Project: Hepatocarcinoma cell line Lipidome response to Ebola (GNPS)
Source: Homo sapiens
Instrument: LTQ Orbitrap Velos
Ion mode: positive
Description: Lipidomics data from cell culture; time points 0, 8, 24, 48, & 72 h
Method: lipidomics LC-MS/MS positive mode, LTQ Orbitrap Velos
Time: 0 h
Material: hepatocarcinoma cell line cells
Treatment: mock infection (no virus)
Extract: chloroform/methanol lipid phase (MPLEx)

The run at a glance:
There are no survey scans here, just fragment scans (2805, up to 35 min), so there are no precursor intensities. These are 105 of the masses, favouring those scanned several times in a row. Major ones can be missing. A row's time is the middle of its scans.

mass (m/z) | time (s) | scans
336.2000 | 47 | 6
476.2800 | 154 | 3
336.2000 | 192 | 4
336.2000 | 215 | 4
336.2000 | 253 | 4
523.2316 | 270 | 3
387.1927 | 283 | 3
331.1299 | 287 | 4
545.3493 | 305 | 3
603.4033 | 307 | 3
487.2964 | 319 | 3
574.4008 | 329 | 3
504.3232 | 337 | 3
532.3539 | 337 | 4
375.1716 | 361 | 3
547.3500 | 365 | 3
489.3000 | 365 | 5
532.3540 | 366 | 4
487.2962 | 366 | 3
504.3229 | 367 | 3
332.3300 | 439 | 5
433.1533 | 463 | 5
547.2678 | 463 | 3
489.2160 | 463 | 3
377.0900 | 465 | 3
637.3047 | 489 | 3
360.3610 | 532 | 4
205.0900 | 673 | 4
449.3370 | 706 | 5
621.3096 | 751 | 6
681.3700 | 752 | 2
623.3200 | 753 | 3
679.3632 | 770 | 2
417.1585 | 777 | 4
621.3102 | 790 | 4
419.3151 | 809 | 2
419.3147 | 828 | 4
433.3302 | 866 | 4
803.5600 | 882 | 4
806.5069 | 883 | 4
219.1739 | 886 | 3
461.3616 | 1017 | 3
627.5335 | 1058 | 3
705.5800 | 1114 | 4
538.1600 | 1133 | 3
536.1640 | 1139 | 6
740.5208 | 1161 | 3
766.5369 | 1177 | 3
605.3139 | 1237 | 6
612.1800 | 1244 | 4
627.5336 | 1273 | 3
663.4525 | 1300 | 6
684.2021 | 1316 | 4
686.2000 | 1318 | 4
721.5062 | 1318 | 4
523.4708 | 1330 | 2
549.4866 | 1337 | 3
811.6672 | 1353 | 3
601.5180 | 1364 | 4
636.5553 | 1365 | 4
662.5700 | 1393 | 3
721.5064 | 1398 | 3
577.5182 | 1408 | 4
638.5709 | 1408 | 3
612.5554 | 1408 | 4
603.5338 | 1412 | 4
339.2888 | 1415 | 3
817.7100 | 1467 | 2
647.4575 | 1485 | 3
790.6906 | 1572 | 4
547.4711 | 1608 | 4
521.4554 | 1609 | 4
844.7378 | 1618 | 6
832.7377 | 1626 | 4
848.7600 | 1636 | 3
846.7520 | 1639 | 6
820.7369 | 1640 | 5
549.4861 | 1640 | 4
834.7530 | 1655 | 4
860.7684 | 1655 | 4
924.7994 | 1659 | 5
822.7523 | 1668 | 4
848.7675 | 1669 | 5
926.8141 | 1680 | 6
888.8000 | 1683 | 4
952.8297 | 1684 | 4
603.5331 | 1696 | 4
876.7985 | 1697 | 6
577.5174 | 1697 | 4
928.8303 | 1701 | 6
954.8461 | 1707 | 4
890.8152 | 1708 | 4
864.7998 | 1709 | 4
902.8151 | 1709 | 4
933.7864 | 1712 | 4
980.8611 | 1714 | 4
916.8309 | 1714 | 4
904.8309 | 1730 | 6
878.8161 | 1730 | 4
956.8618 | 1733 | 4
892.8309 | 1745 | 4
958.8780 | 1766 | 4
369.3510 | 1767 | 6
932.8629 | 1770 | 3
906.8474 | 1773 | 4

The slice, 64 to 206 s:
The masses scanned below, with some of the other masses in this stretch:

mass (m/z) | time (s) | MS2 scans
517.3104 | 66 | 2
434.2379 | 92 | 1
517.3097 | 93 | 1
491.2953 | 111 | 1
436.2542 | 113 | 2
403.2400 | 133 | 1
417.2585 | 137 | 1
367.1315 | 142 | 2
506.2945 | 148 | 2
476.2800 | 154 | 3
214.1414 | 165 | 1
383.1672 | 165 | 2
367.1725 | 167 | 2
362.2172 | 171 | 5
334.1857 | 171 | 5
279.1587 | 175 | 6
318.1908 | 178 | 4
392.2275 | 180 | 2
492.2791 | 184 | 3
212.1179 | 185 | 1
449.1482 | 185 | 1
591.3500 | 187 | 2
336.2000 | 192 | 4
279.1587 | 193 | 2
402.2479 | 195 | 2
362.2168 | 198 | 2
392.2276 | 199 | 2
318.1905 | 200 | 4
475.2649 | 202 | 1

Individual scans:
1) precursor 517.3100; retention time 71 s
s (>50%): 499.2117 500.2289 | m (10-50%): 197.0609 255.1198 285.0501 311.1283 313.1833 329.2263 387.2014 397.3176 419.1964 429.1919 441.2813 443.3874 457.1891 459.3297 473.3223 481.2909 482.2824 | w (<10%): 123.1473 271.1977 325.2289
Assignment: Losses from the precursor: 2 H2O to 481.2909, CO2 to 473.3223. No confident formula. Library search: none.

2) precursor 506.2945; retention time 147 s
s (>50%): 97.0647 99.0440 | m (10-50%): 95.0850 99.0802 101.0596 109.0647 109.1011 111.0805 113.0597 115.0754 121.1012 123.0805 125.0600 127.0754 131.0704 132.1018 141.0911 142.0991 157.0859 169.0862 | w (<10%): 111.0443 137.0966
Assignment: Formula candidates: C24H44NO10+, score 0.85. If C24H44NO10+: assigned product ions: 115.0754 C6H11O2+, 113.0597 C6H9O2+, 99.0440 C5H7O2+, 97.0647 C6H9O+. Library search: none.

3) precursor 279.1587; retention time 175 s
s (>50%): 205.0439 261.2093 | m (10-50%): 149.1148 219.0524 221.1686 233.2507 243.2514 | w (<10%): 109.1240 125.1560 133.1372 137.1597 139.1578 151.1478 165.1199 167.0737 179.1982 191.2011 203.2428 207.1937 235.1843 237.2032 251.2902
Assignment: Composition C16H23O4+; not identified further. A better scan would help confirm this. Much of the strong signal is not assigned to this ion.

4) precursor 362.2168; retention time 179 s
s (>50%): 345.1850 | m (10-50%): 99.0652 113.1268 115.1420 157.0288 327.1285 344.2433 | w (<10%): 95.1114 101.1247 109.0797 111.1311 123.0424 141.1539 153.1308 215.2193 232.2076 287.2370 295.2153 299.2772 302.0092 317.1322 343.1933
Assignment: Composition C17H32NO7+; not identified further. A better scan would help confirm this.

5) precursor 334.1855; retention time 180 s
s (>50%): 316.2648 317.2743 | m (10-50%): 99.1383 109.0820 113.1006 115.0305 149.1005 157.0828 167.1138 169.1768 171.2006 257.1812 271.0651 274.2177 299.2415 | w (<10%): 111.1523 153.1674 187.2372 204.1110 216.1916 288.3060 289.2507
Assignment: Best ion formula, uncertain: C15H28NO7+. A better scan would help confirm this. Much of the strong signal is not assigned to this ion.

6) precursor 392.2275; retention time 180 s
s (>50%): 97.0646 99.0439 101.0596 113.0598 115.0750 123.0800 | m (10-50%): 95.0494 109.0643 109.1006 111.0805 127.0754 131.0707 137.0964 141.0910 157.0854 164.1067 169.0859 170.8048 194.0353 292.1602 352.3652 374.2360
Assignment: Assigned product ions: 113.0598 C6H9O2+, 99.0439 C5H7O2+, 97.0646 C6H9O+. Best ion formula, uncertain: C18H34NO8+. (p = 0.64)

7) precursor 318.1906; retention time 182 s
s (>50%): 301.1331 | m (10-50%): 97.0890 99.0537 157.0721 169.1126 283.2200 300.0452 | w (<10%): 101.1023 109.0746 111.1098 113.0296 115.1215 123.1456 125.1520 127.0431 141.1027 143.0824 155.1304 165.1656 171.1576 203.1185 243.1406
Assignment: Composition C15H28NO6+; not identified further. A better scan would help confirm this. Much of the strong signal is not assigned to this ion.

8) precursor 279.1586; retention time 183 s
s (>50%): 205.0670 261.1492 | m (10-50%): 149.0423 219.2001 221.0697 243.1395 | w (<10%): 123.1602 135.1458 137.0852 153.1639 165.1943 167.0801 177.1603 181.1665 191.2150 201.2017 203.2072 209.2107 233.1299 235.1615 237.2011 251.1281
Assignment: Losses from the precursor: H2O to 261.1492. Assigned product ions: 261.1492 C16H21O3+, 251.1281 C14H19O4+. Ion C16H23O4+, likely [M+H]+ of C16H22O4; structure open. Much of the strong signal is not assigned to this ion.

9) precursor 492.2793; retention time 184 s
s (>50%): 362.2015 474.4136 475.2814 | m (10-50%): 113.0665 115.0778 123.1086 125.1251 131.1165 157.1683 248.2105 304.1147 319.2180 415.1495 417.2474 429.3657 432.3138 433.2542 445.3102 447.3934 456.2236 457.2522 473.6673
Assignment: Losses from the precursor: C2H5NO2 to 417.2474. Composition C23H42NO10+; not identified further. A better scan would help confirm this. Much of the strong signal is not assigned to this ion.

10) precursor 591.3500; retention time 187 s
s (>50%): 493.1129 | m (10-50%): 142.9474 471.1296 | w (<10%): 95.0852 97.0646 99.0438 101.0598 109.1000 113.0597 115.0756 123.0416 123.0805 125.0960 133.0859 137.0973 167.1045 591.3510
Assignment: Fragments with one fitting formula: 123.0805 C8H11O+, 97.0646 C6H9O+. No confident formula. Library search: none.

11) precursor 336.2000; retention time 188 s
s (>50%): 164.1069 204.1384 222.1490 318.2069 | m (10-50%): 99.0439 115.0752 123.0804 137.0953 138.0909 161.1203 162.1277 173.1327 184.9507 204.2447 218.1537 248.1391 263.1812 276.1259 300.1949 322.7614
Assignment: Fragments with one fitting formula: 164.1069 C10H14NO+, 162.1277 C11H16N+, 123.0804 C8H11O+, 115.0752 C6H11O2+, 99.0439 C5H7O2+. No confident formula. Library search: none.

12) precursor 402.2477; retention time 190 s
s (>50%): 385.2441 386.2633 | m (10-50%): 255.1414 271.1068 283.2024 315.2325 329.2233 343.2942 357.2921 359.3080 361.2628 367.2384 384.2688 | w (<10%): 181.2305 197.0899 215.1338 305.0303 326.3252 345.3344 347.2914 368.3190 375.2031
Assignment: Best ion formula, uncertain: C20H36NO7+. Much of the strong signal is not assigned to this ion.

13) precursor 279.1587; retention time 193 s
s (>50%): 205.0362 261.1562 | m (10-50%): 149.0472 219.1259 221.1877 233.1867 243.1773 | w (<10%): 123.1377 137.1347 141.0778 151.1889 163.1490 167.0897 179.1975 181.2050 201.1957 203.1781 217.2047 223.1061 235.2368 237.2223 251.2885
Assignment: Composition C16H23O4+; not identified further. A better scan would help confirm this. Much of the strong signal is not assigned to this ion.

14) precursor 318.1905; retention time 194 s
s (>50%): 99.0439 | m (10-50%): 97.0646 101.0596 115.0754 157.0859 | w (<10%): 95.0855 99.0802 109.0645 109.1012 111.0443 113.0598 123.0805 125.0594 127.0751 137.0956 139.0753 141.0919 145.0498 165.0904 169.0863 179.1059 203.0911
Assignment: Assigned product ions: 157.0859 C8H13O3+, 115.0754 C6H11O2+, 113.0598 C6H9O2+, 101.0596 C5H9O2+, 99.0439 C5H7O2+, 97.0646 C6H9O+. Ion C15H28NO6+, likely [M+NH4]+ of C15H24O6; structure open. (p = 0.88).
Candidates for C15H24O6 [M+NH4]+, with the chance of each:
  CC=COC1C(C2COC(C)(C)O2)OC2OC(C)(C)OC21 (0.11)
  other (0.89)

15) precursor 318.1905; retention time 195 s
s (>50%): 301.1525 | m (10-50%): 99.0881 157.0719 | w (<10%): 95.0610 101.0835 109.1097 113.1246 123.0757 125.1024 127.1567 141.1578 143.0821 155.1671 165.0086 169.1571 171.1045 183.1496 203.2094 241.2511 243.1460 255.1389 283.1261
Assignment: Composition C15H28NO6+; not identified further. A better scan would help confirm this.

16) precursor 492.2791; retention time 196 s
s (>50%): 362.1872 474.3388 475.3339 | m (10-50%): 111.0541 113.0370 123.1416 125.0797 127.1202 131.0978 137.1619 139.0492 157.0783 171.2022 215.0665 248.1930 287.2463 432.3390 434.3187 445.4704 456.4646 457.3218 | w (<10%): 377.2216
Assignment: Composition C23H42NO10+; not identified further. A better scan would help confirm this. Much of the strong signal is not assigned to this ion.

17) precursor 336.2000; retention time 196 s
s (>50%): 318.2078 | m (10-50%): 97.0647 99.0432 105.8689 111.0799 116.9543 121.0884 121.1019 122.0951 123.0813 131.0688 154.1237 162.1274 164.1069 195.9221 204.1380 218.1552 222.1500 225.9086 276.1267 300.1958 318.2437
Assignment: Fragments with one fitting formula: 164.1069 C10H14NO+, 162.1274 C11H16N+, 97.0647 C6H9O+. No confident formula. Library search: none.

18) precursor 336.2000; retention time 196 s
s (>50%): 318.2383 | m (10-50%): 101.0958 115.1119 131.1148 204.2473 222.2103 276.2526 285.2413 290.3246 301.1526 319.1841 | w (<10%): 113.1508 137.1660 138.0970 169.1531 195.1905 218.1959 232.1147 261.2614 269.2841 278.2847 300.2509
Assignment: Fragments with one fitting formula: 115.1119 C7H15O+, 101.0958 C6H13O+. No confident formula. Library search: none.

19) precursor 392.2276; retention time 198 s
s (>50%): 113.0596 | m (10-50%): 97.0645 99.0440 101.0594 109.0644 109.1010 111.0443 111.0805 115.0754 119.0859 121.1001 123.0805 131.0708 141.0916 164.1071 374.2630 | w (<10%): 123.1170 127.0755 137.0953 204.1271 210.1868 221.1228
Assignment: Best ion formula, uncertain: C18H34NO8+. (p = 0.64)

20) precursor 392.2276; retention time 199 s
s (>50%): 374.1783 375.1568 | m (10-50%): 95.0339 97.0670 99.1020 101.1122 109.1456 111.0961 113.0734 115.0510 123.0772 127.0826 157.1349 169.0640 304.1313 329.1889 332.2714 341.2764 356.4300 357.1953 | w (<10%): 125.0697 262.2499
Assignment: Best ion formula, uncertain: C18H34NO8+. A better scan would help confirm this. Much of the strong signal is not assigned to this ion.

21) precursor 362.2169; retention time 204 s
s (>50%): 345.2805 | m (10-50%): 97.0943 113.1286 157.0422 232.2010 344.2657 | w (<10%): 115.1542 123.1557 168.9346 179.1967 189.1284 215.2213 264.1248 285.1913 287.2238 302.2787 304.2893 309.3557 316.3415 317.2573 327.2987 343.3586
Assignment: Composition C17H32NO7+; not identified further. A better scan would help confirm this. Much of the strong signal is not assigned to this ion.

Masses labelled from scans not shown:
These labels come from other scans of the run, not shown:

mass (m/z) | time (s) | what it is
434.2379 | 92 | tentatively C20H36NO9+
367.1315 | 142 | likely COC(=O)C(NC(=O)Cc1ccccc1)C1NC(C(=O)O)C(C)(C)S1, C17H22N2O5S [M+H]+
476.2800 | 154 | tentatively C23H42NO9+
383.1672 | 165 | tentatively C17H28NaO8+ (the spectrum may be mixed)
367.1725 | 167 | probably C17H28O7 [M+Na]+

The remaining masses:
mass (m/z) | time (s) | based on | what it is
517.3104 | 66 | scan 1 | unknown
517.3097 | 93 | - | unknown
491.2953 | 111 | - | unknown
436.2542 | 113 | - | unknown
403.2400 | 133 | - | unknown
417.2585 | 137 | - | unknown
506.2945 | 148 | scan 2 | unknown
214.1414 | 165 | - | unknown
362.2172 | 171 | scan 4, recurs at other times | probably C17H32NO7+ (perhaps background, or a peak's tail)
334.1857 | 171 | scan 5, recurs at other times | tentatively C15H28NO7+ (the spectrum may be mixed) (perhaps background, or a peak's tail)
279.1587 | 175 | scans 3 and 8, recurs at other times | probably C16H22O4 [M+H]+ (the spectrum may be mixed) (perhaps background, or a peak's tail)
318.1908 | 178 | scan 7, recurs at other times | probably C15H28NO6+ (the spectrum may be mixed) (perhaps background, or a peak's tail)
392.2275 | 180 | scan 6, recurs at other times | tentatively C18H34NO8+ (perhaps background, or a peak's tail)
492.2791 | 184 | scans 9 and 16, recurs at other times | probably C23H42NO10+ (the spectrum may be mixed) (perhaps background, or a peak's tail)
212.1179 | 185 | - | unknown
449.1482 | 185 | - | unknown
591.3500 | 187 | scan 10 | unknown
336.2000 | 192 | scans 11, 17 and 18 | unknown
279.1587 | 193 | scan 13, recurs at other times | probably C16H23O4+ (the spectrum may be mixed) (perhaps background, or a peak's tail)
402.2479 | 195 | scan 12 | tentatively C20H36NO7+ (the spectrum may be mixed)
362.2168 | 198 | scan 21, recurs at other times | probably C17H32NO7+ (the spectrum may be mixed) (perhaps background, or a peak's tail)
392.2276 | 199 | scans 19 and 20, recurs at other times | tentatively C18H34NO8+ (perhaps background, or a peak's tail)
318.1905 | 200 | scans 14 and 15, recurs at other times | probably C15H24O6 [M+NH4]+ (perhaps background, or a peak's tail)
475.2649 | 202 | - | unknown